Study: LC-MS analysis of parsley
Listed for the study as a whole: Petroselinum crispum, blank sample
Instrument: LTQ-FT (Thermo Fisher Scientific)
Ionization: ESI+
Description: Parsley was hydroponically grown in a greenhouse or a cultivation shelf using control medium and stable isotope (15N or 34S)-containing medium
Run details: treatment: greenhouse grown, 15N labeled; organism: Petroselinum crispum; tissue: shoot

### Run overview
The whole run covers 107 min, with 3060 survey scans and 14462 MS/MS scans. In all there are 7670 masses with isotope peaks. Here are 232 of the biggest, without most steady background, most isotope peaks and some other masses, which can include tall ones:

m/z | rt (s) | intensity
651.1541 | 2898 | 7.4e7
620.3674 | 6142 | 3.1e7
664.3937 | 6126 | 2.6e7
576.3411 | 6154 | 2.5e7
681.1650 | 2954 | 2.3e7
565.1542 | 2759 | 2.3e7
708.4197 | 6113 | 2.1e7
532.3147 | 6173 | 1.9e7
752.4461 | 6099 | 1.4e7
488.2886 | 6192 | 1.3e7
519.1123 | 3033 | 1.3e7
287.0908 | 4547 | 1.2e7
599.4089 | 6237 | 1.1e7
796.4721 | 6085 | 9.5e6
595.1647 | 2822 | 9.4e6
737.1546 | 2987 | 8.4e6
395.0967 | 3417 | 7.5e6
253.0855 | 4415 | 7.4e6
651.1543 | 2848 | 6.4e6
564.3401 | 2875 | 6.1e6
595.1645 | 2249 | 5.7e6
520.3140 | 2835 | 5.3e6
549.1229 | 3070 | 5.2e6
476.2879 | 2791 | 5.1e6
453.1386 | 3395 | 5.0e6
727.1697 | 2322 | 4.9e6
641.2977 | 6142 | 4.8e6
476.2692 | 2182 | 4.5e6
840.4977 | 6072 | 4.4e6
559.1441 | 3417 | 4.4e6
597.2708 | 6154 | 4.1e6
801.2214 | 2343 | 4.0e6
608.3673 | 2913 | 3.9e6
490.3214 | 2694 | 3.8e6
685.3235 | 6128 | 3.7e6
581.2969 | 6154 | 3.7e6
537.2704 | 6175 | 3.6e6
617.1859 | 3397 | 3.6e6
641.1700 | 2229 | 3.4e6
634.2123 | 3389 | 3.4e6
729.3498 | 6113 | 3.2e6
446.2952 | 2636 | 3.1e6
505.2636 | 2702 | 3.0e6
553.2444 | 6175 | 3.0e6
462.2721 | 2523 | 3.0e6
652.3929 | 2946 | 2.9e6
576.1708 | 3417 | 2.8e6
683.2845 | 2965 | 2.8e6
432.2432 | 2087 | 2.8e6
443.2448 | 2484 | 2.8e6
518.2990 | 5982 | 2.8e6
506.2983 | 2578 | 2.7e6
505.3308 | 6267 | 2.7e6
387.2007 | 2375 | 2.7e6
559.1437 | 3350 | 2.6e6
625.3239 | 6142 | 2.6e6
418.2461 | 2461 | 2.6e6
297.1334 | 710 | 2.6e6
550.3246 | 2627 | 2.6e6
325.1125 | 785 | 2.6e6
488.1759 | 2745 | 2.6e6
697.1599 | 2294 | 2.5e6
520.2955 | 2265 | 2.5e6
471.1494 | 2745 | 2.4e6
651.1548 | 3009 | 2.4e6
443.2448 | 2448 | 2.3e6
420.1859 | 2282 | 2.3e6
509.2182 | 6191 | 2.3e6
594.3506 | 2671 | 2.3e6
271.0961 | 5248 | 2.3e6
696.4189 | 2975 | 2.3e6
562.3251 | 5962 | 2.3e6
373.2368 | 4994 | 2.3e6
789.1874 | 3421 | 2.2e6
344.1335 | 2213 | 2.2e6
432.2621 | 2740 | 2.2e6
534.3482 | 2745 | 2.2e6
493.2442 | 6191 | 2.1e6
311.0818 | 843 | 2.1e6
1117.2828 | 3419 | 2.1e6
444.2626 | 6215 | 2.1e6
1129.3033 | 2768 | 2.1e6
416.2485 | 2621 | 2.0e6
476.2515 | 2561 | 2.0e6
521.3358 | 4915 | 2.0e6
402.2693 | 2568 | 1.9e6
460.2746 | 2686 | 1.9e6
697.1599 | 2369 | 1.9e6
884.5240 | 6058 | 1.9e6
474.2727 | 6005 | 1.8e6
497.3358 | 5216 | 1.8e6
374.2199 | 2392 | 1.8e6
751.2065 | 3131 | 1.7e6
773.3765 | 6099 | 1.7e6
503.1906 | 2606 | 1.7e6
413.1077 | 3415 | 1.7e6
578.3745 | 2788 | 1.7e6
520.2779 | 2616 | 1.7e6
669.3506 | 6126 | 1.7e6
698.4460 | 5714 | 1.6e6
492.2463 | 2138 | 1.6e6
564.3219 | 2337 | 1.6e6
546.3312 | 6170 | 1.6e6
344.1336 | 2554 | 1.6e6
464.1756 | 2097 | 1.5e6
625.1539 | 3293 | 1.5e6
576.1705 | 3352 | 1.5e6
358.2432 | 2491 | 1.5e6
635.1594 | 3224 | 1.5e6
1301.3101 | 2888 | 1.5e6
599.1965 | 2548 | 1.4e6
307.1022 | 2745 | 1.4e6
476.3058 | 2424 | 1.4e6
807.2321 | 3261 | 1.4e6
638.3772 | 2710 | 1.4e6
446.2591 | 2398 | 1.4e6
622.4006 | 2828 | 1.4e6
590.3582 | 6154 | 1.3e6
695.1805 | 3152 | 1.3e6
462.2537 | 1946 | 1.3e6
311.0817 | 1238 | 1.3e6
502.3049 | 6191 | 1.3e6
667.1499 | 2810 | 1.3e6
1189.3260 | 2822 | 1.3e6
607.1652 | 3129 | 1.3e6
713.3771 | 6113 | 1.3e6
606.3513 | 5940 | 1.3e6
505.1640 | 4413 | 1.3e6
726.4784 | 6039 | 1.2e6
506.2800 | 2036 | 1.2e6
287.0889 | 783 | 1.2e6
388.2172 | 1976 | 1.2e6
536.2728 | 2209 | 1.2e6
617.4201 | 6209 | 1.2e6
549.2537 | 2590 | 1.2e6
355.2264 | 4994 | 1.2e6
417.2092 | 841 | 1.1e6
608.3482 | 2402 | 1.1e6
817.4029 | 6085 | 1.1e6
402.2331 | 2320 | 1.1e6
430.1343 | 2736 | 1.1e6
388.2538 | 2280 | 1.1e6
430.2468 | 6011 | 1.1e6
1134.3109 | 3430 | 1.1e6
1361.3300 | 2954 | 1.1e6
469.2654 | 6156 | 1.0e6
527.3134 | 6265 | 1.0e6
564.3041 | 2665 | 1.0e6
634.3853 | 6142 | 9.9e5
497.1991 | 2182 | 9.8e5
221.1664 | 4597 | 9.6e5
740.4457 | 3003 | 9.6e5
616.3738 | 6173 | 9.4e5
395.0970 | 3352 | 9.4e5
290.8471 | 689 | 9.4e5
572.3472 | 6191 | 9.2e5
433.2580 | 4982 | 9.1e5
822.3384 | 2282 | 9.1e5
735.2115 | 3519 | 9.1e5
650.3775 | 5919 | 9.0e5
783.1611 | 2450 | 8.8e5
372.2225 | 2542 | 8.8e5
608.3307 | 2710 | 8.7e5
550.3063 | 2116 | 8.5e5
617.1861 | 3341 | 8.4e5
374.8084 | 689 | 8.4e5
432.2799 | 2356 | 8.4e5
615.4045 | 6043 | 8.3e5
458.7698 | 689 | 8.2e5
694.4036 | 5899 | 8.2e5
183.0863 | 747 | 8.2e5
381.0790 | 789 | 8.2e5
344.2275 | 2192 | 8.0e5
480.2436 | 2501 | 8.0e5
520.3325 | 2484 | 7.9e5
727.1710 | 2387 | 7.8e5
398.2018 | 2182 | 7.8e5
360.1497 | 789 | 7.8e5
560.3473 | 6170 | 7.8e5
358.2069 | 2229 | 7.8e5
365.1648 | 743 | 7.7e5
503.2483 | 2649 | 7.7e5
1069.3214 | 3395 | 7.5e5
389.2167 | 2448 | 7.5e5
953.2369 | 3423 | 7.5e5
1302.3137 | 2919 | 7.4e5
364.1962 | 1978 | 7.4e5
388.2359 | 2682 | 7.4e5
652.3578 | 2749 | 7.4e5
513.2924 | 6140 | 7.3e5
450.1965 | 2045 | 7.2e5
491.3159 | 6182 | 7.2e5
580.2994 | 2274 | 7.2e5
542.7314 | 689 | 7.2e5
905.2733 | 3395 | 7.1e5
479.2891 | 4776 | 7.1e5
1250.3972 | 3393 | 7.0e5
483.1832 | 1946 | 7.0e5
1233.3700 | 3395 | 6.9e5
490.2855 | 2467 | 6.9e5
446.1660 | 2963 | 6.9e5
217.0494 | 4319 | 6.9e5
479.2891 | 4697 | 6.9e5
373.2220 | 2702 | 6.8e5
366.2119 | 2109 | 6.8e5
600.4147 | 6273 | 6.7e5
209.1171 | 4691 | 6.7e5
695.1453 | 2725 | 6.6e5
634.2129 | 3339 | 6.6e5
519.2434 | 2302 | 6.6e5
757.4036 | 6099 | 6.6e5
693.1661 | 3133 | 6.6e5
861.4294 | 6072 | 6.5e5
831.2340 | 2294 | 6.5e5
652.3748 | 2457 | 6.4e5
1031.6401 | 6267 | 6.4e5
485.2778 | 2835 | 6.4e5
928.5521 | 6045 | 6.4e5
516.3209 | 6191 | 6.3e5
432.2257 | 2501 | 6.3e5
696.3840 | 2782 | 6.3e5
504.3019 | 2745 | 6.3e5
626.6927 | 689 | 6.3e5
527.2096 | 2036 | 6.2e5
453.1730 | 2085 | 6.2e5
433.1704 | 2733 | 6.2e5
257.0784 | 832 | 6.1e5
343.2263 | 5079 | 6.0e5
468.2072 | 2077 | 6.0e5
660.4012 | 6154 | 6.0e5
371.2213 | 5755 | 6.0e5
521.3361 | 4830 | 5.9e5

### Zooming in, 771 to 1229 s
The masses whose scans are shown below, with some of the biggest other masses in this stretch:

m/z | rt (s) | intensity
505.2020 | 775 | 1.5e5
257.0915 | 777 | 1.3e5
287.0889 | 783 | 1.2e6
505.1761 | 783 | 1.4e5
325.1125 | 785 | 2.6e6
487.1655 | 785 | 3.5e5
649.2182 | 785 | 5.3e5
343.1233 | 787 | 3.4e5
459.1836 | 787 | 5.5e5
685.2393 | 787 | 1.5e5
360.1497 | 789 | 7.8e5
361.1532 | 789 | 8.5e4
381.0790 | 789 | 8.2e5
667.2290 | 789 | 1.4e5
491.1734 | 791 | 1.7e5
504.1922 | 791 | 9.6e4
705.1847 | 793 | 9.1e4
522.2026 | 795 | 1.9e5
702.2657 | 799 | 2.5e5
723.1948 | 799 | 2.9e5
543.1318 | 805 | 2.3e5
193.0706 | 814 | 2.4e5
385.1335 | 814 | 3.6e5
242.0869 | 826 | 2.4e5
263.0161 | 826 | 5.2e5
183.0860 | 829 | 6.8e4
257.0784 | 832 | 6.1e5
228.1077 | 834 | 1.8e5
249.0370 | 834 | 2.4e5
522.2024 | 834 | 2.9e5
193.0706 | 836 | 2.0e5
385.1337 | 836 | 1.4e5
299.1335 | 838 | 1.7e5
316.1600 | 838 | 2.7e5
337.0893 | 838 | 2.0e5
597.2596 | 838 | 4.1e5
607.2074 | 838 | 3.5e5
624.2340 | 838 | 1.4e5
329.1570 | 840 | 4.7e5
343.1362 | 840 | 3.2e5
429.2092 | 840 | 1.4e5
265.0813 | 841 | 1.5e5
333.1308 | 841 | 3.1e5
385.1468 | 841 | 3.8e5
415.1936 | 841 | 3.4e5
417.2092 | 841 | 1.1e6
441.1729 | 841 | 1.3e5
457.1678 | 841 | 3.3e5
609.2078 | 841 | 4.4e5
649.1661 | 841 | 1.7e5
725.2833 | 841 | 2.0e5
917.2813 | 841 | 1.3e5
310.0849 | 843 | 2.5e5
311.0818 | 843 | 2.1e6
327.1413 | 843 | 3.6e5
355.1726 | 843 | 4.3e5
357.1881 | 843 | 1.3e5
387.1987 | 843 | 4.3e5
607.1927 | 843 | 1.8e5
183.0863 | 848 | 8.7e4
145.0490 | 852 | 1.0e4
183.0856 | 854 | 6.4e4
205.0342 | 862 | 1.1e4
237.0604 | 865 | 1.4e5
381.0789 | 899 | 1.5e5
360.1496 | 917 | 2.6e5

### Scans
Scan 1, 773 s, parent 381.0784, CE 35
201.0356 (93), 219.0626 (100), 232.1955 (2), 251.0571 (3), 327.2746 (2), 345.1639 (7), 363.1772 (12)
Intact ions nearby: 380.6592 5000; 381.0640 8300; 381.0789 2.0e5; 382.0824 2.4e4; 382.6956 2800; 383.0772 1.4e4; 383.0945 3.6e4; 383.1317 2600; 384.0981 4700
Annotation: Likely inorganic or metal-containing ion. This scan alone may not settle the call. (p = 0.78)

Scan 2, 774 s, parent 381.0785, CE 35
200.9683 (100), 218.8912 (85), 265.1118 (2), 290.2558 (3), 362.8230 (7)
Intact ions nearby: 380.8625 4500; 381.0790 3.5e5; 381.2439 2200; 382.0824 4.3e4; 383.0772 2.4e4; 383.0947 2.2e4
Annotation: Likely inorganic or metal-containing ion. (p = 0.65)

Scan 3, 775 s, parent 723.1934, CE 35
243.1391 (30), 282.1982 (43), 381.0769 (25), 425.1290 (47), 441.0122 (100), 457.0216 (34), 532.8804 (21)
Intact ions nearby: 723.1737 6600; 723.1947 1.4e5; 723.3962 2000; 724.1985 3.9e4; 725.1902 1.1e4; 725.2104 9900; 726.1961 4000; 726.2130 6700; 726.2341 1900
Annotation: Tentative formulas, best first: C24H39N2O23+, score 0.35. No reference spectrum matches.

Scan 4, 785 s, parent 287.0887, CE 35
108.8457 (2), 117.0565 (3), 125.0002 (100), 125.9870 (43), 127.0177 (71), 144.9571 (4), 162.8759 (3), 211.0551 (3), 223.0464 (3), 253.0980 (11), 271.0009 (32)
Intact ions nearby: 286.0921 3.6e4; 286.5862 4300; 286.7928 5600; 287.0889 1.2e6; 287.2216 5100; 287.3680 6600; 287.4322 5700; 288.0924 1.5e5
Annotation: Tentative formulas, best first: C9H20O8P+, score 0.47. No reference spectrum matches.

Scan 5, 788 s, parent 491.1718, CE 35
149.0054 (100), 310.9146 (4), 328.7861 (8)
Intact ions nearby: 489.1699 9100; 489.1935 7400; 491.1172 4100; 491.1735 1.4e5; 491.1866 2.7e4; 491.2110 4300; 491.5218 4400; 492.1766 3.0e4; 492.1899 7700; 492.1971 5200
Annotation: Tentative formulas, best first: C19H32NaO13+, score 0.11; C25H31O8S+, score 0.08. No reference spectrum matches.

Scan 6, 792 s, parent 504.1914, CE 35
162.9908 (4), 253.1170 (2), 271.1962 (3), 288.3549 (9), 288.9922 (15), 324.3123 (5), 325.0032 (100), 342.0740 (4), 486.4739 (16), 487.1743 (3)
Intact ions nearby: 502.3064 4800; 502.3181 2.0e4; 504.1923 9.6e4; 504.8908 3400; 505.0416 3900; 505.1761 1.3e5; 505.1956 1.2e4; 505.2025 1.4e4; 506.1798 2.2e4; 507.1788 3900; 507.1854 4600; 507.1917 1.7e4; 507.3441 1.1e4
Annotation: Tentative formulas, best first: C26H29F3N3O2S+, score 0.11. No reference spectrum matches.

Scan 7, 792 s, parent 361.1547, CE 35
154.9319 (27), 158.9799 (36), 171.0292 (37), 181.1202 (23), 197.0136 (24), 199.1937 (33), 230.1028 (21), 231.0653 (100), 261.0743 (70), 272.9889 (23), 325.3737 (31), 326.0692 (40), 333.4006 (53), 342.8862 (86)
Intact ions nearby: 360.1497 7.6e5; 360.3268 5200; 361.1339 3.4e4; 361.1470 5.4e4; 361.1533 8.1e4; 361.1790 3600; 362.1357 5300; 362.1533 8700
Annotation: No confident formula. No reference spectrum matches. The spectrum may be mixed.

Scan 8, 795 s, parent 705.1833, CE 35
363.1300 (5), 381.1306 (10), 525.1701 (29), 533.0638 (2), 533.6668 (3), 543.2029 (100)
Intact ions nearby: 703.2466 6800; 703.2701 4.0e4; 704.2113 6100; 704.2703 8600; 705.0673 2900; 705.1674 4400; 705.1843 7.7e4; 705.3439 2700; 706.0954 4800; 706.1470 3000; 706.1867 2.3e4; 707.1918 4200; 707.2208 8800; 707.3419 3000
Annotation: Tentative formulas, best first: C24H37N2O22+, score 0.34. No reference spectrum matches.

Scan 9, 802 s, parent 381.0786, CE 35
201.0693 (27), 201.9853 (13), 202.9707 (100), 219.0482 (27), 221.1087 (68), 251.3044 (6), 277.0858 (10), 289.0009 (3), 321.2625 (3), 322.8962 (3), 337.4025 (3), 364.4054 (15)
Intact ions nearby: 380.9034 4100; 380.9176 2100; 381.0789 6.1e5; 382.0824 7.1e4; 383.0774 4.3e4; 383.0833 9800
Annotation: Tentative formulas, best first: C13H21N2O7S2+, score 0.19. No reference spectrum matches.

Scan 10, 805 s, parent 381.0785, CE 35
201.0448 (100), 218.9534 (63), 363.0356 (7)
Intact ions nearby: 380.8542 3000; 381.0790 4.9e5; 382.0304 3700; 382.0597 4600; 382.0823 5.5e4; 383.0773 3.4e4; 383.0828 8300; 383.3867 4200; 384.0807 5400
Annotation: Tentative formulas, best first: C13H21N2O7S2+, score 0.54. The first would be C13H20N2O7S2 as [M+H]+. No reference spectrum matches.

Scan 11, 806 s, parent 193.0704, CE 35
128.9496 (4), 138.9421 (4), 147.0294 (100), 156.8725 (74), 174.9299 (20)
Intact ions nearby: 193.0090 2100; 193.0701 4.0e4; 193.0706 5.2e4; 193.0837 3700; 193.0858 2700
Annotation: Ion formula probably C7H13O6+. (p = 0.57).
Annotated peaks:
- 147.0294 C5H7O5+ (C2H6O lost)

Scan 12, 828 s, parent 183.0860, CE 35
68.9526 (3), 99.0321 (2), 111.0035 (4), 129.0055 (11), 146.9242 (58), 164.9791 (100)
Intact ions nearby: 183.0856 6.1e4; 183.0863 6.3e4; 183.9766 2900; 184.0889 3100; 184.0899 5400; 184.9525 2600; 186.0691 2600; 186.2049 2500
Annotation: Ion formula probably C6H15O6+. This scan alone may not settle the call. Much of the strong signal is not assigned to this ion. The spectrum may be mixed.

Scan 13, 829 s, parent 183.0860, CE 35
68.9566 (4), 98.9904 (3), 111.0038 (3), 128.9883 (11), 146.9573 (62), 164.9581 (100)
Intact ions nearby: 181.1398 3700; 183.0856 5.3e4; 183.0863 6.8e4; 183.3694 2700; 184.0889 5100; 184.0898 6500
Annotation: Ion formula probably C6H15O6+. This scan alone may not settle the call. Much of the strong signal is not assigned to this ion.

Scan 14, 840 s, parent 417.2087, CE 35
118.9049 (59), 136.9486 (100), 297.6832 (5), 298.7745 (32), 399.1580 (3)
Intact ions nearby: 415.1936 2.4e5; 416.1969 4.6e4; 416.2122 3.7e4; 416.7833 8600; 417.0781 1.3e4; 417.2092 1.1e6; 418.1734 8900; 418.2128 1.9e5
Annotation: Ion formula probably C24H33O4S+. Much of the strong signal is not assigned to this ion.

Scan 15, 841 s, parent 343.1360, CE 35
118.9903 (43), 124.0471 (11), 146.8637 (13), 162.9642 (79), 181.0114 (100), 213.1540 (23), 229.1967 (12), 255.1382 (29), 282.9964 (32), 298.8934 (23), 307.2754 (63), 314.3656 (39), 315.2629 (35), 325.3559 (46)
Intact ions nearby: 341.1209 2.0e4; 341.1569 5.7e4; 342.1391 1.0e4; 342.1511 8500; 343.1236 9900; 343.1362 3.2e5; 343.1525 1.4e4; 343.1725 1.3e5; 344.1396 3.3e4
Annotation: Ion formula probably C14H24NaO8+. Much of the strong signal is not assigned to this ion.

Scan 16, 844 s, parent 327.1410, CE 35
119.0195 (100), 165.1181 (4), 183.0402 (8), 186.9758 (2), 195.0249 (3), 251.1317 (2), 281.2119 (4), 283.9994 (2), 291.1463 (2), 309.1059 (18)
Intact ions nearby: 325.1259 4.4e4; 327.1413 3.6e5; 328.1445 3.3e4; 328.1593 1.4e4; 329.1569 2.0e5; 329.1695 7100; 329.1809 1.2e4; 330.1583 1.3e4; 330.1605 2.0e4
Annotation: No confident formula. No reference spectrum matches.

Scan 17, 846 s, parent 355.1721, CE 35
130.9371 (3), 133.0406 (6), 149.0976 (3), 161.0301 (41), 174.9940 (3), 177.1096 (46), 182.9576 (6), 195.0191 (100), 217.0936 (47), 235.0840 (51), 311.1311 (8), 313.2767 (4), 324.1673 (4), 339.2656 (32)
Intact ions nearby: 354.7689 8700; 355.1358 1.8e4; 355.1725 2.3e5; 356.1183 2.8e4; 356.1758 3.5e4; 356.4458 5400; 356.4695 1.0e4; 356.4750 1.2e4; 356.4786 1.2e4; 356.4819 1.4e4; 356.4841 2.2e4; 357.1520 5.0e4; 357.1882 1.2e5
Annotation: No confident formula. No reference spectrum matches.

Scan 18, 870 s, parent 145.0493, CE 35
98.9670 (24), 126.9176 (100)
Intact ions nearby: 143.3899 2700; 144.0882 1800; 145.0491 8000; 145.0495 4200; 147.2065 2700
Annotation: Ion formula probably C6H9O4+. Much of the strong signal is not assigned to this ion.

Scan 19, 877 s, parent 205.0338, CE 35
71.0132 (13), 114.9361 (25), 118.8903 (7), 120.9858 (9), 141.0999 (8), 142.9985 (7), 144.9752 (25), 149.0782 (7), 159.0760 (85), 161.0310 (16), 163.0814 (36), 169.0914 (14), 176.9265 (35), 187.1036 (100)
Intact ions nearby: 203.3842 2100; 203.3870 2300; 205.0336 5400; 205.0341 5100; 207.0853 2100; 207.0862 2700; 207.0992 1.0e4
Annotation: No confident formula. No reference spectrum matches.

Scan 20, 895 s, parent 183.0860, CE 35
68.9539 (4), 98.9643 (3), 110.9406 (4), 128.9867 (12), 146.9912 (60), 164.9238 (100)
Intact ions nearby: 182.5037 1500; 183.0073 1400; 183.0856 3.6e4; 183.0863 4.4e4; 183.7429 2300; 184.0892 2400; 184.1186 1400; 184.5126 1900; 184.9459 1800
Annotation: Ion formula probably C6H15O6+. Much of the strong signal is not assigned to this ion.

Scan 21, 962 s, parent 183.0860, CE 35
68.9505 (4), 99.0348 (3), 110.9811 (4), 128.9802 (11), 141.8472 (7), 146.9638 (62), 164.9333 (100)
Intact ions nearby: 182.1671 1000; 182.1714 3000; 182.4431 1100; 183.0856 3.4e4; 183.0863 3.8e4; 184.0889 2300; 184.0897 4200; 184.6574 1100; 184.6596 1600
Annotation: Ion formula probably C6H15O6+. Much of the strong signal is not assigned to this ion. The spectrum may be mixed.

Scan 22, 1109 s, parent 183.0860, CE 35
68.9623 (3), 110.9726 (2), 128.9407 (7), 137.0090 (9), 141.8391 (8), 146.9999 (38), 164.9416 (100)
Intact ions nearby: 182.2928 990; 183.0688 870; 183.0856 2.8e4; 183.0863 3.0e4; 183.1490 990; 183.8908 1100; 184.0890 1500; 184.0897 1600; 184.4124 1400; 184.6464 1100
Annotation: Ion formula probably C6H15O6+. Much of the strong signal is not assigned to this ion. The spectrum may be mixed.

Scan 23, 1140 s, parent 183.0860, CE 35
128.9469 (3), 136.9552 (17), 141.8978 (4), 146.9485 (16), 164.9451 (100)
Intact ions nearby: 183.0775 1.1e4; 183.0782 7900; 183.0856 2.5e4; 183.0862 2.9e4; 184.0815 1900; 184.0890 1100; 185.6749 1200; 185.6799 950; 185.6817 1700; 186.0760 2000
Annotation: Ion formula probably C6H15O6+. Much of the strong signal is not assigned to this ion. The spectrum may be mixed.

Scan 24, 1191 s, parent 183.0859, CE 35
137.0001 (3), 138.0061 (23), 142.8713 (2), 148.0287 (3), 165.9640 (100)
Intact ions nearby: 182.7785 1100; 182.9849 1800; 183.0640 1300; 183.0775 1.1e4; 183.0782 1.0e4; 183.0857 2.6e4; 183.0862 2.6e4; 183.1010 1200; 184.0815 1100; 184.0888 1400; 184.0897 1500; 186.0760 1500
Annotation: Likely inorganic or metal-containing ion. This scan alone may not settle the call. (p = 0.78) The spectrum may be mixed.

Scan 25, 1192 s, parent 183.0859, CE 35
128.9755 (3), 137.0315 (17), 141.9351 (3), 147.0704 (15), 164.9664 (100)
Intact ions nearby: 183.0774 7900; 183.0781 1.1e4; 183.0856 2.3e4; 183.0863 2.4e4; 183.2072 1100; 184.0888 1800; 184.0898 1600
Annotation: Likely inorganic or metal-containing ion. This scan alone may not settle the call. (p = 0.78) The spectrum may be mixed.

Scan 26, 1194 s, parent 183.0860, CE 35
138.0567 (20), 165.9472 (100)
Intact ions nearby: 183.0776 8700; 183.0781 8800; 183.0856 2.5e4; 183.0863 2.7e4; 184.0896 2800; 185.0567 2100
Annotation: Likely inorganic or metal-containing ion. This scan alone may not settle the call. (p = 0.78) The spectrum may be mixed.

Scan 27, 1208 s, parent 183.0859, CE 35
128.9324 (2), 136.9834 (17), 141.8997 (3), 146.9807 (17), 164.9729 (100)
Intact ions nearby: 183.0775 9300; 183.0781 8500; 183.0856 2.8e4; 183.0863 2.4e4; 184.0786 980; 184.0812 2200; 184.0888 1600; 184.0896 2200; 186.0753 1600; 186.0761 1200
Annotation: Likely inorganic or metal-containing ion. This scan alone may not settle the call. (p = 0.78) The spectrum may be mixed.

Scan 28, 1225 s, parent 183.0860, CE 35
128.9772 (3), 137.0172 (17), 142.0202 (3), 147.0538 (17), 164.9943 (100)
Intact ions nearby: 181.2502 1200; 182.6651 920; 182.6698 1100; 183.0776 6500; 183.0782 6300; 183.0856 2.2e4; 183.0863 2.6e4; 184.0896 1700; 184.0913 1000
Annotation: Likely inorganic or metal-containing ion. This scan alone may not settle the call. (p = 0.78) The spectrum may be mixed.

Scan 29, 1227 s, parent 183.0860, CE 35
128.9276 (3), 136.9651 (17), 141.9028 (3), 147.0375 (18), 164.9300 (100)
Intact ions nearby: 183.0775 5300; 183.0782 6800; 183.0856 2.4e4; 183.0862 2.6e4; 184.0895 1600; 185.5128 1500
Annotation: Ion formula probably C6H15O6+. Much of the strong signal is not assigned to this ion. The spectrum may be mixed.

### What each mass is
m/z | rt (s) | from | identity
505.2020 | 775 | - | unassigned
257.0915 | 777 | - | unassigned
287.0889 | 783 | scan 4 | unassigned
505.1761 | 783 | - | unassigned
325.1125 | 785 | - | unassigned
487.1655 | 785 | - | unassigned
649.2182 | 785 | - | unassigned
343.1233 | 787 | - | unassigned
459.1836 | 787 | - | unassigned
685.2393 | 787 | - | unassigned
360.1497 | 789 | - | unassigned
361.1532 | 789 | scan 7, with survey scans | probably an isotope peak of 360.1497
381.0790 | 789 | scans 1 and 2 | probably an inorganic or metal-containing ion
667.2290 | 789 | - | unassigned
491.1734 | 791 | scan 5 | unassigned
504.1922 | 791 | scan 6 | unassigned
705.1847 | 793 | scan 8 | unassigned
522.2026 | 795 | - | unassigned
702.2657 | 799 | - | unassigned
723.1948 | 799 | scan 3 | unassigned
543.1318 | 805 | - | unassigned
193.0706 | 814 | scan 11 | tentatively C7H13O6+
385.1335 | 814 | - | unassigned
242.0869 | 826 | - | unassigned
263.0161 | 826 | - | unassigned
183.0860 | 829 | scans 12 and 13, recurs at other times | tentatively C6H15O6+ (the spectrum may be mixed) (perhaps background, or a peak's tail)
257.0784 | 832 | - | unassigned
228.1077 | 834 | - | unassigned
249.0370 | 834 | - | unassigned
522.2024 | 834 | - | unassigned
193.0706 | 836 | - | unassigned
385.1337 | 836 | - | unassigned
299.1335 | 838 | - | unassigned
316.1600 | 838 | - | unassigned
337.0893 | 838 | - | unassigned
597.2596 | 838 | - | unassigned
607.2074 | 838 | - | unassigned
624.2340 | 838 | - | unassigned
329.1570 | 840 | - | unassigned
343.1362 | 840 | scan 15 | tentatively C14H24NaO8+ (the spectrum may be mixed)
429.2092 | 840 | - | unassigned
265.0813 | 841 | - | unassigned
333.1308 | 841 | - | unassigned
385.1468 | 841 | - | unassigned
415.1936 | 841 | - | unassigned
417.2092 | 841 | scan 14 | tentatively C24H33O4S+ (the spectrum may be mixed)
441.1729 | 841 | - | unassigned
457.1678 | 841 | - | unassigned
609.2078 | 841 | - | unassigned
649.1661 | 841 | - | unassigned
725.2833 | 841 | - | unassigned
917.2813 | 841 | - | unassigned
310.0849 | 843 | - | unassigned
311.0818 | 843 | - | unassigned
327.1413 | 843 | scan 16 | unassigned
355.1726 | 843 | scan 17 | unassigned
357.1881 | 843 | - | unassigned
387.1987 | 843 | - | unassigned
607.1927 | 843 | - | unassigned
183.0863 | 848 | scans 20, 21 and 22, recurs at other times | tentatively C6H15O6+ (the spectrum may be mixed) (perhaps background, or a peak's tail)
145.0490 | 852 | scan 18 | tentatively C6H9O4+ (the spectrum may be mixed)
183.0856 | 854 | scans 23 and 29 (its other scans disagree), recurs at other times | tentatively C6H15O6+ (the spectrum may be mixed) (perhaps background, or a peak's tail)
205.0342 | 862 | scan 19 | unassigned
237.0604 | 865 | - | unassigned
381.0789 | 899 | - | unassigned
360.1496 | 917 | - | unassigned